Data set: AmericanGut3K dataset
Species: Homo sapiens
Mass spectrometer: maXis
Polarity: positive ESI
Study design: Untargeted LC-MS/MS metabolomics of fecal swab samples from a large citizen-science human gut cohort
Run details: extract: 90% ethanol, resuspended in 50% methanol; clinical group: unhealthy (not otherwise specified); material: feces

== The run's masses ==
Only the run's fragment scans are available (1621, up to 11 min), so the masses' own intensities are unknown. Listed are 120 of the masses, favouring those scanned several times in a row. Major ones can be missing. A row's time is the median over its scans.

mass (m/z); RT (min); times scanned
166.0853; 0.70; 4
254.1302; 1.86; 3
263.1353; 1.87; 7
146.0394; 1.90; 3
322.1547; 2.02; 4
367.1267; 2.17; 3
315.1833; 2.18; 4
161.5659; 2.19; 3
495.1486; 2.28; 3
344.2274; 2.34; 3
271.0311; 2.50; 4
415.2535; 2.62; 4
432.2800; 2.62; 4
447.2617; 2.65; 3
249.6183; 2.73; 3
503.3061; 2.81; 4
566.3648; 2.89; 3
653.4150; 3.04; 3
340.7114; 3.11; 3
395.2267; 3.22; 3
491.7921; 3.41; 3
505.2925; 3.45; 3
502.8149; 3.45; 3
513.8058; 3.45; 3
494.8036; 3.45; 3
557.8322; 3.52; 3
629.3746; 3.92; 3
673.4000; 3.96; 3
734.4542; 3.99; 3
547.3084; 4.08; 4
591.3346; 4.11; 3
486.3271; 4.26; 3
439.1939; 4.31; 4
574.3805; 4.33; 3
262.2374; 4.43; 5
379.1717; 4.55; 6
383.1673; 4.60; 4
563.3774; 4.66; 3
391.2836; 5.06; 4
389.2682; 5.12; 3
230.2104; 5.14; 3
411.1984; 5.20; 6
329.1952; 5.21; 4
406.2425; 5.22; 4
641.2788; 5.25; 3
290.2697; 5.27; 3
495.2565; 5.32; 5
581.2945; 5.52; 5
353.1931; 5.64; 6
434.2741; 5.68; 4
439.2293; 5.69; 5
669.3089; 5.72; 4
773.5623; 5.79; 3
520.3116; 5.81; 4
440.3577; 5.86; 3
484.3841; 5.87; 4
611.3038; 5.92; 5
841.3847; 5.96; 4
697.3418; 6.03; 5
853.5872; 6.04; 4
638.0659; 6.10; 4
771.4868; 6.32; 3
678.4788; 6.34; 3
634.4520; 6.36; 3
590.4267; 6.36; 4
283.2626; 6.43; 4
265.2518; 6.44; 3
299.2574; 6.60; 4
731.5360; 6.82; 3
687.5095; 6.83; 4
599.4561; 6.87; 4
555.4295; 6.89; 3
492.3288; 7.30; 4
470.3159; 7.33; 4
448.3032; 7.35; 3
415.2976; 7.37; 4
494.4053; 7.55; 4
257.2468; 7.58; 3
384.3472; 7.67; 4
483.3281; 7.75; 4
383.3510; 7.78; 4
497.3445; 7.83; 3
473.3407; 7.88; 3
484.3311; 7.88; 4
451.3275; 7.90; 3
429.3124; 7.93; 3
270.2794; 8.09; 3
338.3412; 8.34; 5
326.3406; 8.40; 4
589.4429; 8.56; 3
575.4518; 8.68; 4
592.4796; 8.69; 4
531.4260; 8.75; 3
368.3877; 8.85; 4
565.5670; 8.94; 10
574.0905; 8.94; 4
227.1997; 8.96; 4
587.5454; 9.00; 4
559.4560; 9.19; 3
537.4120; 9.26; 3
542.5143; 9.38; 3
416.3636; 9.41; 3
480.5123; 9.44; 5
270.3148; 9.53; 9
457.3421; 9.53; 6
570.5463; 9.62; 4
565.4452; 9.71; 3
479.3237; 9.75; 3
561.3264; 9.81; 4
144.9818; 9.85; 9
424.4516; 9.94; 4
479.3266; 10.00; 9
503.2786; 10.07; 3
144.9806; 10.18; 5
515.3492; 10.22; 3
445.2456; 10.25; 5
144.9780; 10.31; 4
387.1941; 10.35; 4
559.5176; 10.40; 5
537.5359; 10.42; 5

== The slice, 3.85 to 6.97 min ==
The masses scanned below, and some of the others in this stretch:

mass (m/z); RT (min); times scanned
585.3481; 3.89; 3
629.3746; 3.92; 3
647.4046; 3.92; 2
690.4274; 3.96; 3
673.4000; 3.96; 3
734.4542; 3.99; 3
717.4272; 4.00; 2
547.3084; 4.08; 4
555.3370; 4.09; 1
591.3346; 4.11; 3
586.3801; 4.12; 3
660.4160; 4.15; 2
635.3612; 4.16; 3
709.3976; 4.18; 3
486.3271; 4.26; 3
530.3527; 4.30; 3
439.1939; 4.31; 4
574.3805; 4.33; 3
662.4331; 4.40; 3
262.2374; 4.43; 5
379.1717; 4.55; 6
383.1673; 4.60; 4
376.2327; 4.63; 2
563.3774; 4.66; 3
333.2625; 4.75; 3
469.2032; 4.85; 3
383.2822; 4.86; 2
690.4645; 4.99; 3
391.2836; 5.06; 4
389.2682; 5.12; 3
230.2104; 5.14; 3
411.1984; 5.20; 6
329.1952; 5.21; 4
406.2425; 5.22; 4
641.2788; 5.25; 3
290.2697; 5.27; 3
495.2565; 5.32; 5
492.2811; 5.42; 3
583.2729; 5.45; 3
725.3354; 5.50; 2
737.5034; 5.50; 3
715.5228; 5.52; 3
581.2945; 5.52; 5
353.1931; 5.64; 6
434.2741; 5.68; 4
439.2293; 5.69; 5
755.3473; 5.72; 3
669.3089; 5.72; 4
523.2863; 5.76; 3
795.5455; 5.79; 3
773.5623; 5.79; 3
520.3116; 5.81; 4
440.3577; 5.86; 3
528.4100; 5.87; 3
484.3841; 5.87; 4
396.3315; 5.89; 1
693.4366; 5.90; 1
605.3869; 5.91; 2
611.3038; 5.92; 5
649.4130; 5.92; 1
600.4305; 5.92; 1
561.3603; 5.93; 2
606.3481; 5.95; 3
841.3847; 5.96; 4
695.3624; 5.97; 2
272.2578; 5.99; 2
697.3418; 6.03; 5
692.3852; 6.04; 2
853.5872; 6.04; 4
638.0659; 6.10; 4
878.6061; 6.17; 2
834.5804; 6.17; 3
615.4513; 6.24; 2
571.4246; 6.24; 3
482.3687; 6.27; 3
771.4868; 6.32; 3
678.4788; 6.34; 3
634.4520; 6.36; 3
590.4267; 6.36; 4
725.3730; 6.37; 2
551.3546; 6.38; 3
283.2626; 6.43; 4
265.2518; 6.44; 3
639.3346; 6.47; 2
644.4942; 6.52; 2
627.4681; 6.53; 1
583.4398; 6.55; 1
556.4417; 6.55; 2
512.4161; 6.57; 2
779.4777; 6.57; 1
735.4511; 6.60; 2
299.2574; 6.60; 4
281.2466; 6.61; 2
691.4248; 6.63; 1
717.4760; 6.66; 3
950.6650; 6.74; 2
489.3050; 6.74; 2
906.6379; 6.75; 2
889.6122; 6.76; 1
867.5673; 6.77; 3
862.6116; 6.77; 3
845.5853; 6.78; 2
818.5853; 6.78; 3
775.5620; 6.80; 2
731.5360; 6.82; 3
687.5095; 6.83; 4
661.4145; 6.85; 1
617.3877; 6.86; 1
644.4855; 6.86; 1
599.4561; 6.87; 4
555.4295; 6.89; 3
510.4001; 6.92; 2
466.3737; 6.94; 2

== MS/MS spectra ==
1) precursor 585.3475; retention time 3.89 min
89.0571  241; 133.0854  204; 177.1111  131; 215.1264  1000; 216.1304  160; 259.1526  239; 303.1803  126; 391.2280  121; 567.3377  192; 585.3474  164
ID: C27H53O13+; most likely C27H52O13 as [M+H]+. No structure assigned.
Chance of each structure for C27H52O13 [M+H]+:
  O=C(O)CCCCCCCC(=O)OCCOCCOCCOCCOCCOCCOCCOCCOCCO (in silico): 17%
  O=C(CCCCCCCC(=O)OCCOCCOCCOCCOCCO)OCCOCCOCCOCCO (in silico): 4%
  other: 79%

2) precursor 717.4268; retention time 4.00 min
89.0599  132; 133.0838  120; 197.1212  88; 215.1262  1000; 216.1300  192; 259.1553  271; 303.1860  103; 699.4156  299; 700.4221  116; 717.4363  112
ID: Peaks explained: 699.4156 C33H63O15+, 215.1262 C11H19O4+, 89.0599 C4H9O2+. C33H65O16+; most likely C33H64O16 as [M+H]+. No structure assigned.
Chance of each structure for C33H64O16 [M+H]+:
  O=C(O)CCCCCCCC(=O)OCCOCCOCCOCCOCCOCCOCCOCCOCCOCCOCCOCCO (in silico): 21%
  other: 79%

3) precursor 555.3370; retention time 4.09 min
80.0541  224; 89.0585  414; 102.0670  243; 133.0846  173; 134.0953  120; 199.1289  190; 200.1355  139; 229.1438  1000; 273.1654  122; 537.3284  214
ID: Fragment formulas: 537.3284 C26H49O11+, 229.1438 C12H21O4+, 89.0585 C4H9O2+. The ion is C26H51O12+.

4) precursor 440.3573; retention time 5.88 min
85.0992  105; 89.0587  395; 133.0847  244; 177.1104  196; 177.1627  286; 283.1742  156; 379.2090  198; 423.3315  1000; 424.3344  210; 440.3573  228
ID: Tentative composition C22H50NO7+. A better scan would help confirm this.
Chance of each structure for C22H46O7 [M+NH4]+:
  CCCCCCCCCCOCCOCCOCCOCCOCCOCCO: 24%
  CCCCCCC(CCC)OCCOCCOCCOCCOCCOCCO: 4%
  other: 72%

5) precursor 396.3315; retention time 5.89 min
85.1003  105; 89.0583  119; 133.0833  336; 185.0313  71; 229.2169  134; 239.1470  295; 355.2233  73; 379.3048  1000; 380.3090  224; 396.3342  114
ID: [M+NH4]+ of C20H42O6; a weak lead is 2-[2-[2-[2-(2-decoxyethoxy)ethoxy]ethoxy]ethoxy]ethanol, CCCCCCCCCCOCCOCCOCCOCCOCCO or something close to it. Class: Organooxygen compounds. A better scan would help confirm this.

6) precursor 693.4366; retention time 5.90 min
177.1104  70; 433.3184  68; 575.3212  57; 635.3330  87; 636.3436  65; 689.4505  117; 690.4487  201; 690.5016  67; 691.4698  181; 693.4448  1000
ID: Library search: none. No confident formula.

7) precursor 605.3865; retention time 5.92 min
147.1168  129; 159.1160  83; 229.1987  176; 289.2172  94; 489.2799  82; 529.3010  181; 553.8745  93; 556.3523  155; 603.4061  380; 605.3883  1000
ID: The ion is C29H58NaO11+. This ion alone may not settle the call.

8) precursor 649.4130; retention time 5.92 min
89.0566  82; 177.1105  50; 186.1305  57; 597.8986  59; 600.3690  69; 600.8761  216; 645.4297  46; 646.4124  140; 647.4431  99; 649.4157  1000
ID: The ion is C31H62NaO12+. This ion alone may not settle the call.

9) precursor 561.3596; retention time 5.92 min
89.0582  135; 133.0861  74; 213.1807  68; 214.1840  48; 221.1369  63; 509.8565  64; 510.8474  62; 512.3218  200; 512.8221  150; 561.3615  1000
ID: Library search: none. No confident formula. Fragments with one fitting formula: 133.0861 C6H13O3+. Commonly read as 133.0861 (polyethylene glycol unit), though other structures fit.

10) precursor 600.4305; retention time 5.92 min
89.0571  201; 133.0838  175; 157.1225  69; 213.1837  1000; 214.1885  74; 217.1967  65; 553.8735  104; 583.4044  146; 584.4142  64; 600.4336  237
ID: C29H62NO11+; most likely C29H58O11 as [M+NH4]+. No structure assigned. A better scan would help confirm this.
Chance of each structure for C29H58O11 [M+NH4]+:
  CCCCCCCCCCC(=O)OCCOCCOCCOCCOCCOCCOCCOCCOCCO (in silico): 17%
  other: 83%

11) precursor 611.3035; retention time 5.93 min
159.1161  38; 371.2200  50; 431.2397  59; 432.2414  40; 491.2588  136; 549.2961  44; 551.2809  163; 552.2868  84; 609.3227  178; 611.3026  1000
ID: Tentative composition C29H48NaO12+. A better scan would help confirm this.

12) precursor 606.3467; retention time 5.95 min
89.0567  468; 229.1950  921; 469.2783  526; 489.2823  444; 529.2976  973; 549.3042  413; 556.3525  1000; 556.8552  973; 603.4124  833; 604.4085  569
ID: Tentative composition C29H52NO12+. A better scan would help confirm this.

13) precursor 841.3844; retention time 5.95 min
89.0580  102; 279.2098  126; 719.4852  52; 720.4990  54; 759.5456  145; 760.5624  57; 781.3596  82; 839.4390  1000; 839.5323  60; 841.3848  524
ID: Tentative composition C41H54N8NaO10+. A better scan would help confirm this.

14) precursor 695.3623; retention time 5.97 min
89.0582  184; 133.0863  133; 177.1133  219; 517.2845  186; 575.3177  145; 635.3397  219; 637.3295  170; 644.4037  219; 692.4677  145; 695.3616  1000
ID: Tentative composition C36H55O13+. A better scan would help confirm this.

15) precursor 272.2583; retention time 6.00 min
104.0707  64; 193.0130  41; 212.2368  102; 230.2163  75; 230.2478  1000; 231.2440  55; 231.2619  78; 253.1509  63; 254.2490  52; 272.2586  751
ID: The ion is C16H34NO2+. A better scan would help confirm this.

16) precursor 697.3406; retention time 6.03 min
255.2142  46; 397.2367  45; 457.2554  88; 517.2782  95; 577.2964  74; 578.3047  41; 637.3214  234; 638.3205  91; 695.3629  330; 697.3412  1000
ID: Tentative composition C33H54NaO14+. A better scan would help confirm this.

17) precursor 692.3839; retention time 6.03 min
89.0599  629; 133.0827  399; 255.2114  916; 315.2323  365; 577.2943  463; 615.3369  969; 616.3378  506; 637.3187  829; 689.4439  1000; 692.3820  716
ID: Fragments: 615.3369 C31H51O12+, 315.2323 C21H31O2+, 255.2114 C19H27+, 89.0599 C4H9O2+. Tentative composition C33H58NO14+.

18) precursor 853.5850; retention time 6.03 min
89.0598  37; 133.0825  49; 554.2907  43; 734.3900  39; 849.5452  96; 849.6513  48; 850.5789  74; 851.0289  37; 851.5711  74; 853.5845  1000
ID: Tentative composition C42H86NaO15+. This ion alone may not settle the call.

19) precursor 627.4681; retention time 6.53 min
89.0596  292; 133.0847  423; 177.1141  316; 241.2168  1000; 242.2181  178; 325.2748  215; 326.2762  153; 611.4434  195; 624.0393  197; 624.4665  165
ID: Fragments: 325.2748 C20H37O3+, 241.2168 C15H29O2+, 133.0847 C6H13O3+, 89.0596 C4H9O2+. C32H67O11+; most likely C32H66O11 as [M+H]+. No structure assigned.

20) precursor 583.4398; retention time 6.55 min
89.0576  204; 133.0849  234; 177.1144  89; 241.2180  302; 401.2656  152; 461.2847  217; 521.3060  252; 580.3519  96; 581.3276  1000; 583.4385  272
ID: Tentative composition C30H63O10+. Some main peaks are unassigned, so the spectrum may be mixed.

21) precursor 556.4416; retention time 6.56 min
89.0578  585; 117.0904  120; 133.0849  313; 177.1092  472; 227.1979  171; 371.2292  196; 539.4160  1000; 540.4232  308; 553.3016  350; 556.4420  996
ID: Tentative composition C28H62NO9+. A better scan would help confirm this.

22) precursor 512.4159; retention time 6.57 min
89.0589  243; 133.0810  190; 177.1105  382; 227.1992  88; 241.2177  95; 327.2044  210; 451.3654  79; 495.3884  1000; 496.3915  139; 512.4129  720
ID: C26H58NO8+; most likely C26H54O8 as [M+NH4]+. No structure assigned. A better scan would help confirm this.
Chance of each structure for C26H54O8 [M+NH4]+:
  Dodecylheptaglycol, CCCCCCCCCCCCOCCOCCOCCOCCOCCOCCOCCO: 24%
  other: 76%

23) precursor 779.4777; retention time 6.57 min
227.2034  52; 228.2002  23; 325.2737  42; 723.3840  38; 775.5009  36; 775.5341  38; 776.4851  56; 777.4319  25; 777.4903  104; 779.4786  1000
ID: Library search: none. No confident formula.

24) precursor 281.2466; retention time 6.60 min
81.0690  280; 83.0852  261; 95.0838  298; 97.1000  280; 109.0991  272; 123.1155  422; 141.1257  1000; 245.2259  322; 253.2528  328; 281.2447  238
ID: The ion is C18H33O2+. A better scan would help confirm this.

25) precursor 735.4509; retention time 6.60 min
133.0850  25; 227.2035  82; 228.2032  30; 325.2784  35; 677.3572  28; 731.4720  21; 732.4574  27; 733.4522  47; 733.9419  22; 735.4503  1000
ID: Tentative composition C35H68NaO14+. This ion alone may not settle the call.

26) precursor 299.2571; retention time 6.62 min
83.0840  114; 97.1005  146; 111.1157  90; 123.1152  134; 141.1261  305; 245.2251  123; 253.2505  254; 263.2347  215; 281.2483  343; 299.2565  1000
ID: Fragment formulas: 281.2483 C18H33O2+, 141.1261 C9H17O+. C18H35O3+; most likely C18H34O3 as [M+H]+. No structure assigned.
Chance of each structure for C18H34O3 [M+H]+:
  10-Oxooctadecanoic acid, CCCCCCCCC(=O)CCCCCCCCC(=O)O: 26%
  FA 18:1+1O, CCCCCCCCC1OC1CCCCCCCC(=O)O: 5%
  other: 69%

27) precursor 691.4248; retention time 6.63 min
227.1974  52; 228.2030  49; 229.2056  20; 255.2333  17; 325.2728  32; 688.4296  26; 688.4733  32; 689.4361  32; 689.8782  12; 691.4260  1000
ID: Tentative composition C33H64NaO13+. This ion alone may not settle the call.

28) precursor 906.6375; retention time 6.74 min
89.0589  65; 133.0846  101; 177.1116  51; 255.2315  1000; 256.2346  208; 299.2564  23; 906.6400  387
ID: Assigned ions: 255.2315 C16H31O2+, 133.0846 C6H13O3+. [M+NH4]+ of C44H88O17; probably CCCCCCCCCCCCCC(=O)OCCOCCOCCOCCOCCOCCOCCOCCOCCOCCOCCOCCOCCOCCOCCO or a near isomer. Class: Fatty Acyls.

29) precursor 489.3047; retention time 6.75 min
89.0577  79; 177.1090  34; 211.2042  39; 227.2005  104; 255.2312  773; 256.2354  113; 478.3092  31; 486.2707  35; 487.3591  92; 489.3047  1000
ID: Tentative composition C25H45O9+. This spectrum alone may not be enough to confirm it.

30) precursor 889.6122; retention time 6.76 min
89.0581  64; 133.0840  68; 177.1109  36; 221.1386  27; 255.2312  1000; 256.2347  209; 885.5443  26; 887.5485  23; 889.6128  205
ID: Comes out with scan 28, and the two masses fit one molecule, C44H88O17, as [M+NH4]+ there and [M+H]+ here. [M+H]+ of C44H88O17; a weak lead is CCCCCCCCCCCCCC(=O)OCCOCCOCCOCCOCCOCCOCCOCCOCCOCCOCCOCCOCCOCCOCCO or something close to it.

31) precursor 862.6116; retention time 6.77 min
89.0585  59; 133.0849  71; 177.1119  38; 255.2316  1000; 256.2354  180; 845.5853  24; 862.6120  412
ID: Fragments: 255.2316 C16H31O2+, 133.0849 C6H13O3+, 89.0585 C4H9O2+. [M+NH4]+ of C42H84O16; probably CCCCCCCCCCCCCC(=O)OCCOCCOCCOCCOCCOCCOCCOCCOCCOCCOCCOCCOCCOCCO or a near isomer. Class: Fatty Acyls.

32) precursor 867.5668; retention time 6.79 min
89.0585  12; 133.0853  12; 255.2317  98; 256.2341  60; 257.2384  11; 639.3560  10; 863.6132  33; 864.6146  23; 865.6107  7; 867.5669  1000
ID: Comes out with scan 31, and together they fit one molecule, C42H84O16, as [M+NH4]+ there and [M+Na]+ here. [M+Na]+ of C42H84O16; a weak lead is CCCCCCCCCCCCCC(=O)OCCOCCOCCOCCOCCOCCOCCOCCOCCOCCOCCOCCOCCOCCO or something close to it. This ion alone may not settle the call.

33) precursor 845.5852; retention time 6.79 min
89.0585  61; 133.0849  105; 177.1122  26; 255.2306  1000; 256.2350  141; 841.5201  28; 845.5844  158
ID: Comes out with scan 31, and together they fit one molecule, C42H84O16, as [M+NH4]+ there and [M+H]+ here. Fragment formulas: 255.2306 C16H31O2+, 133.0849 C6H13O3+, 89.0585 C4H9O2+. [M+H]+ of C42H84O16; a weak lead is CCCCCCCCCCCCCC(=O)OCCOCCOCCOCCOCCOCCOCCOCCOCCOCCOCCOCCOCCOCCO or something close to it.

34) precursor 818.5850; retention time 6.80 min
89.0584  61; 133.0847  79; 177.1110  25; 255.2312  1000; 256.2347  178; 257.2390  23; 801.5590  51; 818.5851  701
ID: Peaks explained: 801.5590 C40H81O15+, 255.2312 C16H31O2+, 133.0847 C6H13O3+. [M+NH4]+ of C40H80O15; probably CCCCCCCCCCCCCC(=O)OCCOCCOCCOCCOCCOCCOCCOCCOCCOCCOCCOCCOCCO or a near isomer. Class: Fatty Acyls.

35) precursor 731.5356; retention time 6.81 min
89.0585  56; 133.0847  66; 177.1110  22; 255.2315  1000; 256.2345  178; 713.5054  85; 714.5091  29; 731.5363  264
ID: Tentative composition C37H77O13+. The selected precursor is its M+2 isotope peak.

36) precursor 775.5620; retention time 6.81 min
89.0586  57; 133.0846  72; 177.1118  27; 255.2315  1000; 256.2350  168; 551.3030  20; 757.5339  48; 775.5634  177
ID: Tentative composition C39H81O14+. The selected precursor is its M+2 isotope peak.

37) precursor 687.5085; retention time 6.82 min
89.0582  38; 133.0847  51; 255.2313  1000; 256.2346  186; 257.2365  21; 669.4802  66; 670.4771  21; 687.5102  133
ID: Tentative composition C35H73O12+. The selected precursor is its M+2 isotope peak.

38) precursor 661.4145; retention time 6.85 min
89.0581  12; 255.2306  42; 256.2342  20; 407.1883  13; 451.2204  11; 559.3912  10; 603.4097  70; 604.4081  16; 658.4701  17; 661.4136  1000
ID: C32H62NaO12+; most likely C32H62O12 as [M+Na]+. No structure assigned. A better scan would help confirm this.
Chance of each structure for C32H62O12 [M+Na]+:
  CCCCCCCCCCCCCC(=O)OCCOCCOCCOCCOCCOCCOCCOCCOCC(=O)O (in silico): 17%
  other: 83%

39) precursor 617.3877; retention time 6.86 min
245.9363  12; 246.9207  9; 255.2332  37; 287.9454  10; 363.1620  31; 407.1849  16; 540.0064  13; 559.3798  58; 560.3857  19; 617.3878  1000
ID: C30H58NaO11+; most likely C30H58O11 as [M+Na]+. No structure assigned.

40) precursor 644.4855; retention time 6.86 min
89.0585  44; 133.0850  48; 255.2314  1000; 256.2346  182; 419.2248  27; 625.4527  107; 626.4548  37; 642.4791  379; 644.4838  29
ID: Tentative composition C34H71KNO7+. This ion alone may not settle the call.

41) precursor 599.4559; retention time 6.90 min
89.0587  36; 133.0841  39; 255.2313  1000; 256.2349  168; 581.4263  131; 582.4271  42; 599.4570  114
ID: Tentative composition C31H65O10+. The selected precursor is its M+2 isotope peak.

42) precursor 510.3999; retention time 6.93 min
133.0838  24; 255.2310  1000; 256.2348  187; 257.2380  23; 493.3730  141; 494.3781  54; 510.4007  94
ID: [M+NH4]+ of C26H52O8; a weak lead is CCCCCCCCCCCCCC(=O)OCCOCCOCCOCCOCCOCCO or something close to it. Class: Fatty Acyls.

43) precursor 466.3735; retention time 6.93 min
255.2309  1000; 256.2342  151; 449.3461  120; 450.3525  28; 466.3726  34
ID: [M+NH4]+ of C24H48O7; a weak lead is CCCCCCCCCCCCCC(=O)OCCOCCOCCOCCOCCO or something close to it.

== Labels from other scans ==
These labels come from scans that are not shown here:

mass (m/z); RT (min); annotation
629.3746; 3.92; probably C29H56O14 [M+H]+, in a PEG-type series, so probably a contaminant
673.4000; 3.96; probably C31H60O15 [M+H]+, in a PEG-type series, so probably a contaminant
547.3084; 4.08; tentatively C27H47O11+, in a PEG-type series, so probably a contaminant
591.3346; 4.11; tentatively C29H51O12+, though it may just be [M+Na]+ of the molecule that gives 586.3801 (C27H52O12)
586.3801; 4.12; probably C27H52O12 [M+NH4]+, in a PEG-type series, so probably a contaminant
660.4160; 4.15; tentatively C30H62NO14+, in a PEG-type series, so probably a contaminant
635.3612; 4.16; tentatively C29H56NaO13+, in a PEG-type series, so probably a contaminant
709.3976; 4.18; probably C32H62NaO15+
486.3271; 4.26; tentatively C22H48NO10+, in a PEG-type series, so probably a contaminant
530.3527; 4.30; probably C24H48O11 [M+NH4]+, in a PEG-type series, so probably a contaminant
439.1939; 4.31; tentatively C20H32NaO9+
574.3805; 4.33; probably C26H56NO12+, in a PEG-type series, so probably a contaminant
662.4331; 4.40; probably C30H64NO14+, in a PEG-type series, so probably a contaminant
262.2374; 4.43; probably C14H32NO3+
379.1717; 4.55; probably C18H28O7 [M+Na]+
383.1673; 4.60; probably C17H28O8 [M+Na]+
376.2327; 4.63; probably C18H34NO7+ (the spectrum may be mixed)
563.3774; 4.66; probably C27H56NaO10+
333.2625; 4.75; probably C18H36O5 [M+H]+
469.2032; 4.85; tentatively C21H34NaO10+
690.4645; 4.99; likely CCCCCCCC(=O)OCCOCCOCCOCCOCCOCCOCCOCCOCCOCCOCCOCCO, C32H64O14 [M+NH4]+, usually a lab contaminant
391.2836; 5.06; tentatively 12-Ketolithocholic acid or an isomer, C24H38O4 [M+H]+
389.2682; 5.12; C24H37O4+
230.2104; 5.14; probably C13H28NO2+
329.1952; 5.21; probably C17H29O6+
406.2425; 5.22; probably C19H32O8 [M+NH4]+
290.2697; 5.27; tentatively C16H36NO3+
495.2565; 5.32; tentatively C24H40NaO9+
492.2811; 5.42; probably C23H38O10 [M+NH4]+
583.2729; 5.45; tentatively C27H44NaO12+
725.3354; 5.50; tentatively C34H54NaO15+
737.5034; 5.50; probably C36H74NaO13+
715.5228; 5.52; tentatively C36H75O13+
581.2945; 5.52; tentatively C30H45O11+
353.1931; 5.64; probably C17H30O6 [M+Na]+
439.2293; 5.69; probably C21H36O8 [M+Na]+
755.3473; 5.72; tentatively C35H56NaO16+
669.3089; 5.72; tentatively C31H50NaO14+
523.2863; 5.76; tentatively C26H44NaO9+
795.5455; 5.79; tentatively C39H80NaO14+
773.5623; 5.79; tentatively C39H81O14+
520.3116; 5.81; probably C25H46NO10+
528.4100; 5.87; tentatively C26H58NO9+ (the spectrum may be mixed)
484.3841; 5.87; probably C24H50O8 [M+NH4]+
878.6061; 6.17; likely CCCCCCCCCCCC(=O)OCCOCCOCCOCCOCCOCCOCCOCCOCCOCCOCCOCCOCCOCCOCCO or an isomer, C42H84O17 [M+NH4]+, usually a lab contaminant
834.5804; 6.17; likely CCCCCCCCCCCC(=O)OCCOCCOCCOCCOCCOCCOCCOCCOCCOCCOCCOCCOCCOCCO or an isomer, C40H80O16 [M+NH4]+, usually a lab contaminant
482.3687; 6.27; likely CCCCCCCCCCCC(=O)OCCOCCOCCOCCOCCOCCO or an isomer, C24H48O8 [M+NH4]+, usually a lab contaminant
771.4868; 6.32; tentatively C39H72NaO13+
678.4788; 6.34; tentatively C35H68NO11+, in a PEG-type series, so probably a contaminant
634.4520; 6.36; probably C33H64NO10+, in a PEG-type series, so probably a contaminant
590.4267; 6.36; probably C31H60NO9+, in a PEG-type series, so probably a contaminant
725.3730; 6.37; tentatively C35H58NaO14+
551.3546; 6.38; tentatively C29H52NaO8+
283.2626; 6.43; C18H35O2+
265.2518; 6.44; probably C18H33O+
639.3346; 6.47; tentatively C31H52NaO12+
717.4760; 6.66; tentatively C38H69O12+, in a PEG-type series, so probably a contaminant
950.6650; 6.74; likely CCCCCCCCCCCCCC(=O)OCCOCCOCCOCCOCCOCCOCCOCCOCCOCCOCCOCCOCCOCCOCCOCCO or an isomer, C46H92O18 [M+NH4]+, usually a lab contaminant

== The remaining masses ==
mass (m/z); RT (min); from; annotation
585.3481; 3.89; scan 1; probably C27H52O13 [M+H]+, in a PEG-type series, so probably a contaminant
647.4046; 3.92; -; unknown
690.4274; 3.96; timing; probably [M+NH4]+ of the molecule that gives 673.4000 (C31H60O15), in a PEG-type series, so probably a contaminant
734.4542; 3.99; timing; probably [M+NH4]+ of the molecule that gives 717.4272 (C33H64O16), in a PEG-type series, so probably a contaminant
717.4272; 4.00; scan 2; probably C33H64O16 [M+H]+, in a PEG-type series, so probably a contaminant
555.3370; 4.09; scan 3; C26H51O12+
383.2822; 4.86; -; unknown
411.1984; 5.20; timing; probably [M+Na]+ of the molecule that gives 406.2425 (C19H32O8)
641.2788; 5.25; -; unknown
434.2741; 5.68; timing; probably [M+NH4]+ of the molecule that gives 439.2293 (C21H36O8)
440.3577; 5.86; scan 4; tentatively C22H50NO7+
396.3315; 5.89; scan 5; tentatively 2-[2-[2-[2-(2-decoxyethoxy)ethoxy]ethoxy]ethoxy]ethanol or an isomer, C20H42O6 [M+NH4]+, usually a lab contaminant
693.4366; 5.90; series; probably a PEG-type polymer or detergent, one of a series with steps of C2H4O
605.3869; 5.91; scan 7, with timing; probably [M+Na]+ of the molecule that gives 600.4305 (C29H58O11)
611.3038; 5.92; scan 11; tentatively C29H48NaO12+
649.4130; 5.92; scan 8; probably C31H62NaO12+, in a PEG-type series, so probably a contaminant
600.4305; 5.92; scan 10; probably C29H58O11 [M+NH4]+
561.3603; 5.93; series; probably a PEG-type polymer or detergent, one of a series with steps of C2H4O
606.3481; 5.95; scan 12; tentatively C29H52NO12+
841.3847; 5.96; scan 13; tentatively C41H54N8NaO10+
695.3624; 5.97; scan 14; tentatively C36H55O13+
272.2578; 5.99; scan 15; probably C16H34NO2+
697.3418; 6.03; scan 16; tentatively C33H54NaO14+
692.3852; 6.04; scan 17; tentatively C33H58NO14+
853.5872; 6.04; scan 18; tentatively C42H86NaO15+
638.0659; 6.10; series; probably a PEG-type polymer or detergent, one of a series with steps of C2H4O
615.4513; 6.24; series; probably a PEG-type polymer or detergent, one of a series with steps of C2H4O
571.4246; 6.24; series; probably a PEG-type polymer or detergent, one of a series with steps of C2H4O
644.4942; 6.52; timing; probably [M+NH4]+ of the molecule that gives 627.4681 (C32H66O11)
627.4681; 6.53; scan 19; probably C32H66O11 [M+H]+
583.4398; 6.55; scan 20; tentatively C30H63O10+ (the spectrum may be mixed)
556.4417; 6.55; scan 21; tentatively C28H62NO9+, in a PEG-type series, so probably a contaminant
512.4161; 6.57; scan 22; probably C26H54O8 [M+NH4]+, in a PEG-type series, so probably a contaminant
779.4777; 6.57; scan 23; unknown
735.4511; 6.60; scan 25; tentatively C35H68NaO14+
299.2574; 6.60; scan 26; probably C18H34O3 [M+H]+
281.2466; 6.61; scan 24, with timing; probably [M+H-H2O]+ of the molecule that gives 299.2574 (C18H34O3)
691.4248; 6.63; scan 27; tentatively C33H64NaO13+
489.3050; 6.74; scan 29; tentatively C25H45O9+
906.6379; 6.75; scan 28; likely CCCCCCCCCCCCCC(=O)OCCOCCOCCOCCOCCOCCOCCOCCOCCOCCOCCOCCOCCOCCOCCO or an isomer, C44H88O17 [M+NH4]+, usually a lab contaminant
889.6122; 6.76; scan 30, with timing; probably [M+H]+ of the molecule that gives 906.6379 (C44H88O17), usually a lab contaminant
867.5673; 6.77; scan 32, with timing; probably [M+Na]+ of the molecule that gives 862.6116 (C42H84O16), usually a lab contaminant
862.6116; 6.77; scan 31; likely CCCCCCCCCCCCCC(=O)OCCOCCOCCOCCOCCOCCOCCOCCOCCOCCOCCOCCOCCOCCO or an isomer, C42H84O16 [M+NH4]+, usually a lab contaminant
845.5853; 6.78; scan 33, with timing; probably [M+H]+ of the molecule that gives 862.6116 (C42H84O16), usually a lab contaminant
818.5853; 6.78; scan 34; likely CCCCCCCCCCCCCC(=O)OCCOCCOCCOCCOCCOCCOCCOCCOCCOCCOCCOCCOCCO or an isomer, C40H80O15 [M+NH4]+, usually a lab contaminant
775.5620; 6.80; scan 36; perhaps an isotope peak of C39H81O14+
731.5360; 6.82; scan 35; perhaps an isotope peak of C37H77O13+
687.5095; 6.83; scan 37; perhaps an isotope peak of C35H73O12+
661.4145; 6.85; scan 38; probably C32H62O12 [M+Na]+
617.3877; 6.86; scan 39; probably C30H58O11 [M+Na]+
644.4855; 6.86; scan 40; tentatively C34H71KNO7+
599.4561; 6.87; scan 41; perhaps an isotope peak of C31H65O10+
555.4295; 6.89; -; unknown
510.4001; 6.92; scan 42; tentatively CCCCCCCCCCCCCC(=O)OCCOCCOCCOCCOCCOCCO or an isomer, C26H52O8 [M+NH4]+, usually a lab contaminant
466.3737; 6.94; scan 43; tentatively CCCCCCCCCCCCCC(=O)OCCOCCOCCOCCOCCO or an isomer, C24H48O7 [M+NH4]+, usually a lab contaminant

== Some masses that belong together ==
- At 3.96 min, 2 masses probably come from one molecule, C31H60O15, in a PEG-type series, so probably a contaminant: 673.4000 [M+H]+ and 690.4274 [M+NH4]+.
- At 4.00 min, 2 masses probably come from one molecule, C33H64O16, in a PEG-type series, so probably a contaminant: 717.4272 [M+H]+ and 734.4542 [M+NH4]+.
- At 5.22 min, 2 masses probably come from one molecule, C19H32O8: 406.2425 [M+NH4]+ and 411.1984 [M+Na]+.
- At 5.69 min, 2 masses probably come from one molecule, C21H36O8: 439.2293 [M+Na]+ and 434.2741 [M+NH4]+.
- At 5.92 min, 2 masses probably come from one molecule, C29H58O11: 600.4305 [M+NH4]+ and 605.3869 [M+Na]+.
- At 6.53 min, 2 masses probably come from one molecule, C32H66O11: 627.4681 [M+H]+ and 644.4942 [M+NH4]+.
- At 6.60 min, 2 masses probably come from one molecule, C18H34O3: 299.2574 [M+H]+ and 281.2466 [M+H-H2O]+.
- At 6.75 min, 2 masses probably come from one molecule, likely CCCCCCCCCCCCCC(=O)OCCOCCOCCOCCOCCOCCOCCOCCOCCOCCOCCOCCOCCOCCOCCO or an isomer (C44H88O17), usually a lab contaminant: 906.6379 [M+NH4]+ and 889.6122 [M+H]+.
- At 6.77 min, 3 masses probably come from one molecule, likely CCCCCCCCCCCCCC(=O)OCCOCCOCCOCCOCCOCCOCCOCCOCCOCCOCCOCCOCCOCCO or an isomer (C42H84O16), usually a lab contaminant: 862.6116 [M+NH4]+, 845.5853 [M+H]+ and 867.5673 [M+Na]+.